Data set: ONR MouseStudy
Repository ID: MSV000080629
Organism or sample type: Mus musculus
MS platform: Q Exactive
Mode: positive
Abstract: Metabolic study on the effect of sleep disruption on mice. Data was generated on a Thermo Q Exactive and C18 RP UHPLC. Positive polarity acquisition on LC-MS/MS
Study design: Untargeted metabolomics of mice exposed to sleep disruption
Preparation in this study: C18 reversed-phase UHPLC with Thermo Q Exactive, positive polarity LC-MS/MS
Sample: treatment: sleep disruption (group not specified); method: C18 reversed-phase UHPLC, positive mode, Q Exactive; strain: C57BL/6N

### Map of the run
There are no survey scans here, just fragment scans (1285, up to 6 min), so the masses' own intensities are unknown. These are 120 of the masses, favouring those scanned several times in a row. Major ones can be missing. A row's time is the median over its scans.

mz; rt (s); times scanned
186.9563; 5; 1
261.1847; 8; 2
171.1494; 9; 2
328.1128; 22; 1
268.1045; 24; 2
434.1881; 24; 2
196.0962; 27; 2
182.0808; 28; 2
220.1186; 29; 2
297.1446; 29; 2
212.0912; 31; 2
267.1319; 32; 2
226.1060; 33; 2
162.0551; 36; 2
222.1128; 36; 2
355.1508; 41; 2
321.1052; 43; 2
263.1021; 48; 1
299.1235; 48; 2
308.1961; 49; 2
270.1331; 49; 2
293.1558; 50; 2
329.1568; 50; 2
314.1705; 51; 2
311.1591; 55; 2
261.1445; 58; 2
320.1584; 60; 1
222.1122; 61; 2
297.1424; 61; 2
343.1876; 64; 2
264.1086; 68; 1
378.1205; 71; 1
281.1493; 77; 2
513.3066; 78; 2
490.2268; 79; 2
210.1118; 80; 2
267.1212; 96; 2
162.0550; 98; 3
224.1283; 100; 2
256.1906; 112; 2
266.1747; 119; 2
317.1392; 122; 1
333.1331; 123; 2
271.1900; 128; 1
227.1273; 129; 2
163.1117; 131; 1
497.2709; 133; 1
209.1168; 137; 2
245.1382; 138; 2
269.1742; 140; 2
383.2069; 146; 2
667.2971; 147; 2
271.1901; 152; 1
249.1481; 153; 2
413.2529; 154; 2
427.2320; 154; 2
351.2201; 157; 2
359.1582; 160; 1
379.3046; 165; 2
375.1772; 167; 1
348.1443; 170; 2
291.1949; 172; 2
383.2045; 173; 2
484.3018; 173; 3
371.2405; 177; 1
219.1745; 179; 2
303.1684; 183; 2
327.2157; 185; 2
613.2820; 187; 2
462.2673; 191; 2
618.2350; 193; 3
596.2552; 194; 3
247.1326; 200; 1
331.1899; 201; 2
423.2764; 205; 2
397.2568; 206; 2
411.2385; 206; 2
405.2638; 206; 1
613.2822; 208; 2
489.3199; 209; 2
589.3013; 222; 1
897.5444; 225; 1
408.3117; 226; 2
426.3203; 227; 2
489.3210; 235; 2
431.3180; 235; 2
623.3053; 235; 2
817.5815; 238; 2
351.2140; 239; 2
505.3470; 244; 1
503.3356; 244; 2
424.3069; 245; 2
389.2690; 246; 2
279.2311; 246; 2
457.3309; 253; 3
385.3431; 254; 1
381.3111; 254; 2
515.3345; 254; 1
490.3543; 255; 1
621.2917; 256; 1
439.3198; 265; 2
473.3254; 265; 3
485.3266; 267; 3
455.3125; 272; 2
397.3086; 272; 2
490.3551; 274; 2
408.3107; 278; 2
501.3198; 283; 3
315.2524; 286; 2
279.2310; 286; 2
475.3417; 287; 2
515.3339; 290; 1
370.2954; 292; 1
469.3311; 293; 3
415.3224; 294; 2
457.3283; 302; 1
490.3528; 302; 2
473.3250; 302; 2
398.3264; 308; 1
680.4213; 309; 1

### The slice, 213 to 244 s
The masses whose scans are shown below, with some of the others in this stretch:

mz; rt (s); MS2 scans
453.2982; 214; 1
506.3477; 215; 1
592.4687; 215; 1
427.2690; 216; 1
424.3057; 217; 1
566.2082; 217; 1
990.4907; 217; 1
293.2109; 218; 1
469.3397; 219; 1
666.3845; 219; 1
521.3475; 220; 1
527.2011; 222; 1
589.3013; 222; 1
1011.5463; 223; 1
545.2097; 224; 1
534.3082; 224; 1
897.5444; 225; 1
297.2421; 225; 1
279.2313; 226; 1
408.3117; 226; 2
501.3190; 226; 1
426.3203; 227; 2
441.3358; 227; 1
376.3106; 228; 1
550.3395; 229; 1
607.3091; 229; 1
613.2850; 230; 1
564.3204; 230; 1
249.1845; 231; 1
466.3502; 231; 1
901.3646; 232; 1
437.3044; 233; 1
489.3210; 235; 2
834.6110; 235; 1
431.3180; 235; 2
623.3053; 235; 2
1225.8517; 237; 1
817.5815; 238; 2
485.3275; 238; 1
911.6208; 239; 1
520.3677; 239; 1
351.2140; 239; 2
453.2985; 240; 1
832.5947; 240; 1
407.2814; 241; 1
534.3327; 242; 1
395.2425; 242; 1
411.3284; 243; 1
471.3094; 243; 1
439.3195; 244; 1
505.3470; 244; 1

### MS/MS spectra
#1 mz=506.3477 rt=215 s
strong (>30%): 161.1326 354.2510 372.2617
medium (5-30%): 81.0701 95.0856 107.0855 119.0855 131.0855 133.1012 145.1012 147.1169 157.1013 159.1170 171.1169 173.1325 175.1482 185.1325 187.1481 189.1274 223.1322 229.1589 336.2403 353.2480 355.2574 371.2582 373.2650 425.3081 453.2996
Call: Likely formula C29H44O6 ([M+NH4]+, ion C29H48NO6+). This scan alone may not settle the call. Estimated probability 0.79.
Peaks: 453.2996 C29H41O4+; 371.2582 C24H35O3+; 336.2403 C16H34NO6+; 229.1589 C16H21O+; 223.1322 C13H19O3+; 189.1274 C13H17O+; 187.1481 C14H19+; 185.1325 C14H17+; 175.1482 C13H19+; 173.1325 C13H17+; 171.1169 C13H15+; 161.1326 C12H17+; 159.1170 C12H15+; 157.1013 C12H13+; 147.1169 C11H15+; 145.1012 C11H13+; 131.0855 C10H11+; 119.0855 C9H11+; 107.0855 C8H11+; 95.0856 C7H11+; 81.0701 C6H9+

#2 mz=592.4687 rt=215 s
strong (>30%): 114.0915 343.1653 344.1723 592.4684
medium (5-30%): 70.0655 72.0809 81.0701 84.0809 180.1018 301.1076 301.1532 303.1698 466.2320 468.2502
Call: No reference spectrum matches. No formula scored well. Low-mass fragments fit 84.0809 C5H10N+, 81.0701 C6H9+, 72.0809 C4H10N+, 70.0655 C4H8N+.

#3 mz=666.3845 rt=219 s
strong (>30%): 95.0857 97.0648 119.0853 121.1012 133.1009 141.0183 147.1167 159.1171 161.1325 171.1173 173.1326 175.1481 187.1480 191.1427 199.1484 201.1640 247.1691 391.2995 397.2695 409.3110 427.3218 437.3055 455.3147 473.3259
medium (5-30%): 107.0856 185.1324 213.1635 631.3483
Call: Ion formula C35H56NO11+; adduct and structure open. Estimated probability 0.96.
Peaks: 631.3483 C35H51O10+; 473.3259 C29H45O5+; 455.3147 C29H43O4+; 437.3055 C29H41O3+; 427.3218 C28H43O3+; 409.3110 C28H41O2+; 391.2995 C28H39O+; 247.1691 C16H23O2+; 213.1635 C16H21+; 201.1640 C15H21+; 199.1484 C15H19+; 191.1427 C13H19O+; 187.1480 C14H19+; 185.1324 C14H17+; 175.1481 C13H19+; 173.1326 C13H17+; 171.1173 C13H15+; 161.1325 C12H17+; 159.1171 C12H15+; 147.1167 C11H15+; 141.0183 C6H5O4+; 119.0853 C9H11+; 107.0856 C8H11+; 97.0648 C6H9O+; 95.0857 C7H11+

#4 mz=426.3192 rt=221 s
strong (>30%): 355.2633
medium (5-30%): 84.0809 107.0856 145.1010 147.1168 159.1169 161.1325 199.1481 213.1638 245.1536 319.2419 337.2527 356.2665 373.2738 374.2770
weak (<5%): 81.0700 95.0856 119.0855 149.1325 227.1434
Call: Ion formula C24H44NO5+; adduct and structure open. Estimated probability 1.00.
Peaks: 373.2738 C24H37O3+; 355.2633 C24H35O2+; 337.2527 C24H33O+; 227.1434 C16H19O+; 213.1638 C16H21+; 199.1481 C15H19+; 161.1325 C12H17+; 159.1169 C12H15+; 149.1325 C11H17+; 147.1168 C11H15+; 145.1010 C11H13+; 119.0855 C9H11+; 107.0856 C8H11+; 95.0856 C7H11+; 81.0700 C6H9+

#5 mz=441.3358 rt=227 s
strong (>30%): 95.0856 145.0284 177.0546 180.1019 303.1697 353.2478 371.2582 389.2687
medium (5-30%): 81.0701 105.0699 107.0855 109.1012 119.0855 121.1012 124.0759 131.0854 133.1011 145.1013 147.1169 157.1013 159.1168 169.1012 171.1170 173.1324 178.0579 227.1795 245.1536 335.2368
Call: Ion formula C29H45O3+; adduct and structure open. This scan alone may not settle the call. Estimated probability 0.97.
Peaks: 371.2582 C24H35O3+; 353.2478 C24H33O2+; 245.1536 C16H21O2+; 227.1795 C17H23+; 177.0546 C10H9O3+; 173.1324 C13H17+; 171.1170 C13H15+; 169.1012 C13H13+; 159.1168 C12H15+; 157.1013 C12H13+; 147.1169 C11H15+; 145.1013 C11H13+; 145.0284 C9H5O2+; 131.0854 C10H11+; 119.0855 C9H11+; 109.1012 C8H13+; 107.0855 C8H11+; 105.0699 C8H9+; 95.0856 C7H11+; 81.0701 C6H9+

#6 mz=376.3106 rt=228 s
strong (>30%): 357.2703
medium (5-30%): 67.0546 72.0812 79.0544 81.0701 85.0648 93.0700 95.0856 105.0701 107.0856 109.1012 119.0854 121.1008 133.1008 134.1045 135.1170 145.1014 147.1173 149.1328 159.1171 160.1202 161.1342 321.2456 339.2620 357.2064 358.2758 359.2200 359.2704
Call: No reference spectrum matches. No formula scored well. Low-mass fragments fit 159.1171 C12H15+, 149.1328 C11H17+, 147.1173 C11H15+, 145.1014 C11H13+, 135.1170 C10H15+, 119.0854 C9H11+, 109.1012 C8H13+, 107.0856 C8H11+, 105.0701 C8H9+, 95.0856 C7H11+, 93.0700 C7H9+, 81.0701 C6H9+, 79.0544 C6H7+, 72.0812 C4H10N+, 67.0546 C5H7+.

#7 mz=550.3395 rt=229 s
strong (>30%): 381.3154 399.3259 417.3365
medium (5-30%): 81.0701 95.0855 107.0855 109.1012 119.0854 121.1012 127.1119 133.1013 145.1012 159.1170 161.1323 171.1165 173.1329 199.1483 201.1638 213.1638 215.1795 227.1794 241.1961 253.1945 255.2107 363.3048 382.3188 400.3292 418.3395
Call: Ion formula C27H52NO8S+; adduct and structure open.

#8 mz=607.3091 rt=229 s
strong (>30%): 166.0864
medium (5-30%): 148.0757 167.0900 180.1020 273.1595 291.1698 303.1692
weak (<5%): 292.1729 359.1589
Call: Likely formula C33H42N4O7 ([M+H]+, ion C33H43N4O7+). Estimated probability 0.95. Likely class: Tetrapyrroles and derivatives.
Peaks: 359.1589 C19H23N2O5+; 303.1692 C17H23N2O3+; 291.1698 C16H23N2O3+; 273.1595 C16H21N2O2+; 180.1020 C10H14NO2+; 166.0864 C9H12NO2+; 148.0757 C9H10NO+

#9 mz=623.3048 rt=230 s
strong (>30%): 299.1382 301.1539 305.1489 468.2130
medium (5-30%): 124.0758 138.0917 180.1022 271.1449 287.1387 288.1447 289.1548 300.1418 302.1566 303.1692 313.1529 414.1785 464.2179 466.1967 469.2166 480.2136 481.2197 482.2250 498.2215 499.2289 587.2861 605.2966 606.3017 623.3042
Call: Likely formula C33H42N4O8 ([M+H]+, ion C33H43N4O8+). Estimated probability 0.95. Likely class: Tetrapyrroles and derivatives.
Peaks: 623.3042 C33H43N4O8+ precursor; 605.2966 C33H41N4O7+; 587.2861 C33H39N4O6+; 499.2289 C26H33N3O7+•; 498.2215 C26H32N3O7+; 481.2197 C28H33O7+; 480.2136 C26H30N3O6+; 468.2130 C25H30N3O6+; 466.1967 C25H28N3O6+; 464.2179 C26H30N3O5+; 414.1785 C22H26N2O6+•; 305.1489 C16H21N2O4+; 303.1692 C17H23N2O3+; 301.1539 C17H21N2O3+; 299.1382 C17H19N2O3+; 289.1548 C16H21N2O3+; 288.1447 C13H22NO6+; 287.1387 C16H19N2O3+; 271.1449 C16H19N2O2+; 180.1022 C10H14NO2+; 138.0917 C8H12NO+; 124.0758 C7H10NO+

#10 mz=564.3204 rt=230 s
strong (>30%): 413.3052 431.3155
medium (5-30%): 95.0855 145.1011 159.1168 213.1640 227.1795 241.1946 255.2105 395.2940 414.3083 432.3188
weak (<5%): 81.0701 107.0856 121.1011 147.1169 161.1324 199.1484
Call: Likely formula C27H46O9S ([M+NH4]+, ion C27H50NO9S+).

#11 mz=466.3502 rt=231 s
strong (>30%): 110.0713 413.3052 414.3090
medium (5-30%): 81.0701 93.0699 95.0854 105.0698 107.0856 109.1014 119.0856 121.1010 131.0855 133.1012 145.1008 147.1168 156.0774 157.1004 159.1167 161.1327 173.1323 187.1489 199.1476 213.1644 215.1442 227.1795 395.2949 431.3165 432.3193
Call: Likely formula C27H44O5 ([M+NH4]+, ion C27H48NO5+). This scan alone may not settle the call. Estimated probability 0.71.
Peaks: 431.3165 C27H43O4+; 413.3052 C27H41O3+; 395.2949 C27H39O2+; 227.1795 C17H23+; 215.1442 C15H19O+; 213.1644 C16H21+; 199.1476 C15H19+; 187.1489 C14H19+; 173.1323 C13H17+; 161.1327 C12H17+; 159.1167 C12H15+; 157.1004 C12H13+; 147.1168 C11H15+; 145.1008 C11H13+; 131.0855 C10H11+; 119.0856 C9H11+; 109.1014 C8H13+; 107.0856 C8H11+; 105.0698 C8H9+; 95.0854 C7H11+; 93.0699 C7H9+; 81.0701 C6H9+
Possible structures for C27H44O5 [M+NH4]+ (probability): CC(=CCCC(C)C1CCC2C3C(O)CC4CC(O)CCC4(C)C3CC(O)C12C)C(=O)O (0.11); CC(CCC(O)C(C)C(=O)O)C1CCC2C3C(O)C=C4CC(O)CCC4(C)C3CCC12C (0.05); none of these (0.84)

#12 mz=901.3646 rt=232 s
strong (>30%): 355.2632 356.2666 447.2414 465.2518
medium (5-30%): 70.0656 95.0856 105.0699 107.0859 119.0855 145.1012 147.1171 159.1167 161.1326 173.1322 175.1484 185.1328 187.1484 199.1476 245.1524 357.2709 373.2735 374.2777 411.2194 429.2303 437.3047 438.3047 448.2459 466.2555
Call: Likely formula C48H54N4O12 ([M+Na]+, ion C48H54N4NaO12+). This ion alone may not settle the call. Estimated probability 0.73.
Peaks: 374.2777 C20H37N3NaO2+; 356.2666 C20H35N3NaO+; 199.1476 C15H19+; 187.1484 C14H19+; 185.1328 C14H17+; 175.1484 C13H19+; 173.1322 C13H17+; 161.1326 C12H17+; 159.1167 C12H15+; 147.1171 C11H15+; 145.1012 C11H13+; 119.0855 C9H11+; 107.0859 C8H11+; 105.0699 C8H9+; 95.0856 C7H11+; 70.0656 C4H8N+

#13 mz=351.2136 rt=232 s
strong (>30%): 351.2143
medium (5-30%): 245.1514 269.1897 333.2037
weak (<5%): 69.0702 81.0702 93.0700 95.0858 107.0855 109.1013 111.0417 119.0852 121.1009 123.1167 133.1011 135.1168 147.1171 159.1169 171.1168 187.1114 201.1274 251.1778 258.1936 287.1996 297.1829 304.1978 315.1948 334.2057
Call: Tentative composition C18H32NaO5+. The call may need more than this one scan. Estimated probability 0.77.
Peaks: 351.2143 C18H32NaO5+ precursor; 333.2037 C18H30NaO4+; 287.1996 C17H28NaO2+; 245.1514 C14H22NaO2+; 187.1114 C13H15O+; 171.1168 C13H15+; 159.1169 C12H15+; 147.1171 C11H15+; 135.1168 C10H15+; 123.1167 C9H15+; 119.0852 C9H11+; 111.0417 C4H8NaO2+; 109.1013 C8H13+; 107.0855 C8H11+; 95.0858 C7H11+; 93.0700 C7H9+; 81.0702 C6H9+; 69.0702 C5H9+

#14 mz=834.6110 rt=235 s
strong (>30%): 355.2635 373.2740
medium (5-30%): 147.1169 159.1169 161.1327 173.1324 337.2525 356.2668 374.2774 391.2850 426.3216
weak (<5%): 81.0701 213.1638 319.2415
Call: Tentative composition C48H84NO10+. Estimated probability 0.62.
Peaks: 426.3216 C24H44NO5+; 391.2850 C24H39O4+; 373.2740 C24H37O3+; 355.2635 C24H35O2+; 337.2525 C24H33O+; 319.2415 C24H31+; 213.1638 C16H21+; 173.1324 C13H17+; 161.1327 C12H17+; 159.1169 C12H15+; 147.1169 C11H15+; 81.0701 C6H9+

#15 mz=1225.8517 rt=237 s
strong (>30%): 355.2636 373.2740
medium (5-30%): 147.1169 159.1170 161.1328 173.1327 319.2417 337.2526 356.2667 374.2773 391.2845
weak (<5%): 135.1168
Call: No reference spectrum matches. No formula scored well. Low-mass fragments fit 173.1327 C13H17+, 161.1328 C12H17+, 159.1170 C12H15+, 147.1169 C11H15+.

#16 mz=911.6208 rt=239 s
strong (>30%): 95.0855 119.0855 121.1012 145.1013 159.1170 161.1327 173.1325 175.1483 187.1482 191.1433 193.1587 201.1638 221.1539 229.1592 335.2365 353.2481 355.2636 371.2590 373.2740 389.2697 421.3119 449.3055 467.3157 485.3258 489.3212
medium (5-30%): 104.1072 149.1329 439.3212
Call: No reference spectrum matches. No formula scored well. Low-mass fragments fit 173.1325 C13H17+, 161.1327 C12H17+, 159.1170 C12H15+, 149.1329 C11H17+, 145.1013 C11H13+, 119.0855 C9H11+, 104.1072 C5H14NO+, 95.0855 C7H11+. Often a marker: 104.1072 (choline); isomers are possible.

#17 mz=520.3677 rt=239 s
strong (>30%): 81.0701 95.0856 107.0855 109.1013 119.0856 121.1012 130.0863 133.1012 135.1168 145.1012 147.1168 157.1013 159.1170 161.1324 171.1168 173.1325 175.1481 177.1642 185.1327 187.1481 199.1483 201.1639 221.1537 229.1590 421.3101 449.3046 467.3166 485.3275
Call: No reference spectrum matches. Tentative formulas, best first: C27H54NO6S+ 0.15. Low-mass fragments fit 173.1325 C13H17+, 171.1168 C13H15+, 161.1324 C12H17+, 159.1170 C12H15+, 157.1013 C12H13+, 147.1168 C11H15+, 145.1012 C11H13+, 135.1168 C10H15+, 119.0856 C9H11+, 109.1013 C8H13+, 107.0855 C8H11+, 95.0856 C7H11+, 81.0701 C6H9+.

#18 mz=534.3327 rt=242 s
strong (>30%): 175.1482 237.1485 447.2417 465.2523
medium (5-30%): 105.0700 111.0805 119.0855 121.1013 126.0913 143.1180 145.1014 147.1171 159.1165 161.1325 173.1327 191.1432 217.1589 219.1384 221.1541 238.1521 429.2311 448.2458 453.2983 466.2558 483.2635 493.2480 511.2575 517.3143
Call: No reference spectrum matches. No formula scored well. Low-mass fragments fit 173.1327 C13H17+, 161.1325 C12H17+, 159.1165 C12H15+, 147.1171 C11H15+, 145.1014 C11H13+, 119.0855 C9H11+, 105.0700 C8H9+.

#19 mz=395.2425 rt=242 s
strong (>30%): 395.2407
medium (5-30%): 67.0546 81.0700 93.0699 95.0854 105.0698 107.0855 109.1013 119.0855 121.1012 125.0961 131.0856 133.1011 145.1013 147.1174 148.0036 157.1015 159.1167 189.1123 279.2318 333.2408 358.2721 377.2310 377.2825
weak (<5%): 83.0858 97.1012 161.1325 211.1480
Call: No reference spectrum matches. No formula scored well. Mass differences fit H2O to 377.2310. Low-mass fragments fit 161.1325 C12H17+, 159.1167 C12H15+, 157.1015 C12H13+, 147.1174 C11H15+, 145.1013 C11H13+, 131.0856 C10H11+, 119.0855 C9H11+, 109.1013 C8H13+, 107.0855 C8H11+, 105.0698 C8H9+, 97.1012 C7H13+, 95.0854 C7H11+, 93.0699 C7H9+, 83.0858 C6H11+, 81.0700 C6H9+, 67.0546 C5H7+.

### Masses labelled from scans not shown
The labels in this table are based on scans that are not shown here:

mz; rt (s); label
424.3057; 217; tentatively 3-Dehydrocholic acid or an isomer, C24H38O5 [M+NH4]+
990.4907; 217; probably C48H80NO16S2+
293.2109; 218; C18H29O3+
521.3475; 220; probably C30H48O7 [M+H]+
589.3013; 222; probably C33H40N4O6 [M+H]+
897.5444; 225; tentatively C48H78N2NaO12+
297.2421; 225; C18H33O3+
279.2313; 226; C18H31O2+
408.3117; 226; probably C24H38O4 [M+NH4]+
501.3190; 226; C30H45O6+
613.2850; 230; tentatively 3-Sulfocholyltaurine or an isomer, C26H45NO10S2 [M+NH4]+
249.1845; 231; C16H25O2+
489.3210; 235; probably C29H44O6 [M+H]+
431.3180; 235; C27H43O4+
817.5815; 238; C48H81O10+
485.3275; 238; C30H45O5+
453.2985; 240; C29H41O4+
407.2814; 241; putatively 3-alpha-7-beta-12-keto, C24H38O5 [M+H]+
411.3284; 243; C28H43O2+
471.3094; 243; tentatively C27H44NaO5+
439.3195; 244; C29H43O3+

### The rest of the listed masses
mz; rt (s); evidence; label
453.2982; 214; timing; probably [M+H-2H2O]+ of the molecule that gives 506.3477 (C29H44O6)
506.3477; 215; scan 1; probably C29H44O6 [M+NH4]+
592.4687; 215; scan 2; unknown
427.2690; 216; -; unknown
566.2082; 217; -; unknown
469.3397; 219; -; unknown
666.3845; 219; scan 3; C35H56NO11+
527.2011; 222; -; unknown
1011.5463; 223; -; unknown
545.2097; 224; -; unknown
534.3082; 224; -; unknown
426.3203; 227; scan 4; C24H44NO5+
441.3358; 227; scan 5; probably C29H45O3+
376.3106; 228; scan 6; unknown
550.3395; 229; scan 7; probably C27H52NO8S+
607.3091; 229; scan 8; probably C33H42N4O7 [M+H]+
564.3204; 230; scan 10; probably C27H46O9S [M+NH4]+
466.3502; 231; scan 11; probably C27H44O5 [M+NH4]+
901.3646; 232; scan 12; probably C48H54N4O12 [M+Na]+
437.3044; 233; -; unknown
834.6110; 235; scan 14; tentatively C48H84NO10+
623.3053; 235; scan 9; probably C33H42N4O8 [M+H]+
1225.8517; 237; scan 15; unknown
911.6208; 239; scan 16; unknown
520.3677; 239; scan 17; unknown
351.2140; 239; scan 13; tentatively C18H32NaO5+
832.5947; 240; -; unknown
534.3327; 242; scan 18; unknown
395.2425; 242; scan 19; unknown
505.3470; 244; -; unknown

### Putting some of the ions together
- At 215 s, 2 masses probably come from one molecule, C29H44O6: 506.3477 [M+NH4]+ and 453.2982 [M+H-2H2O]+.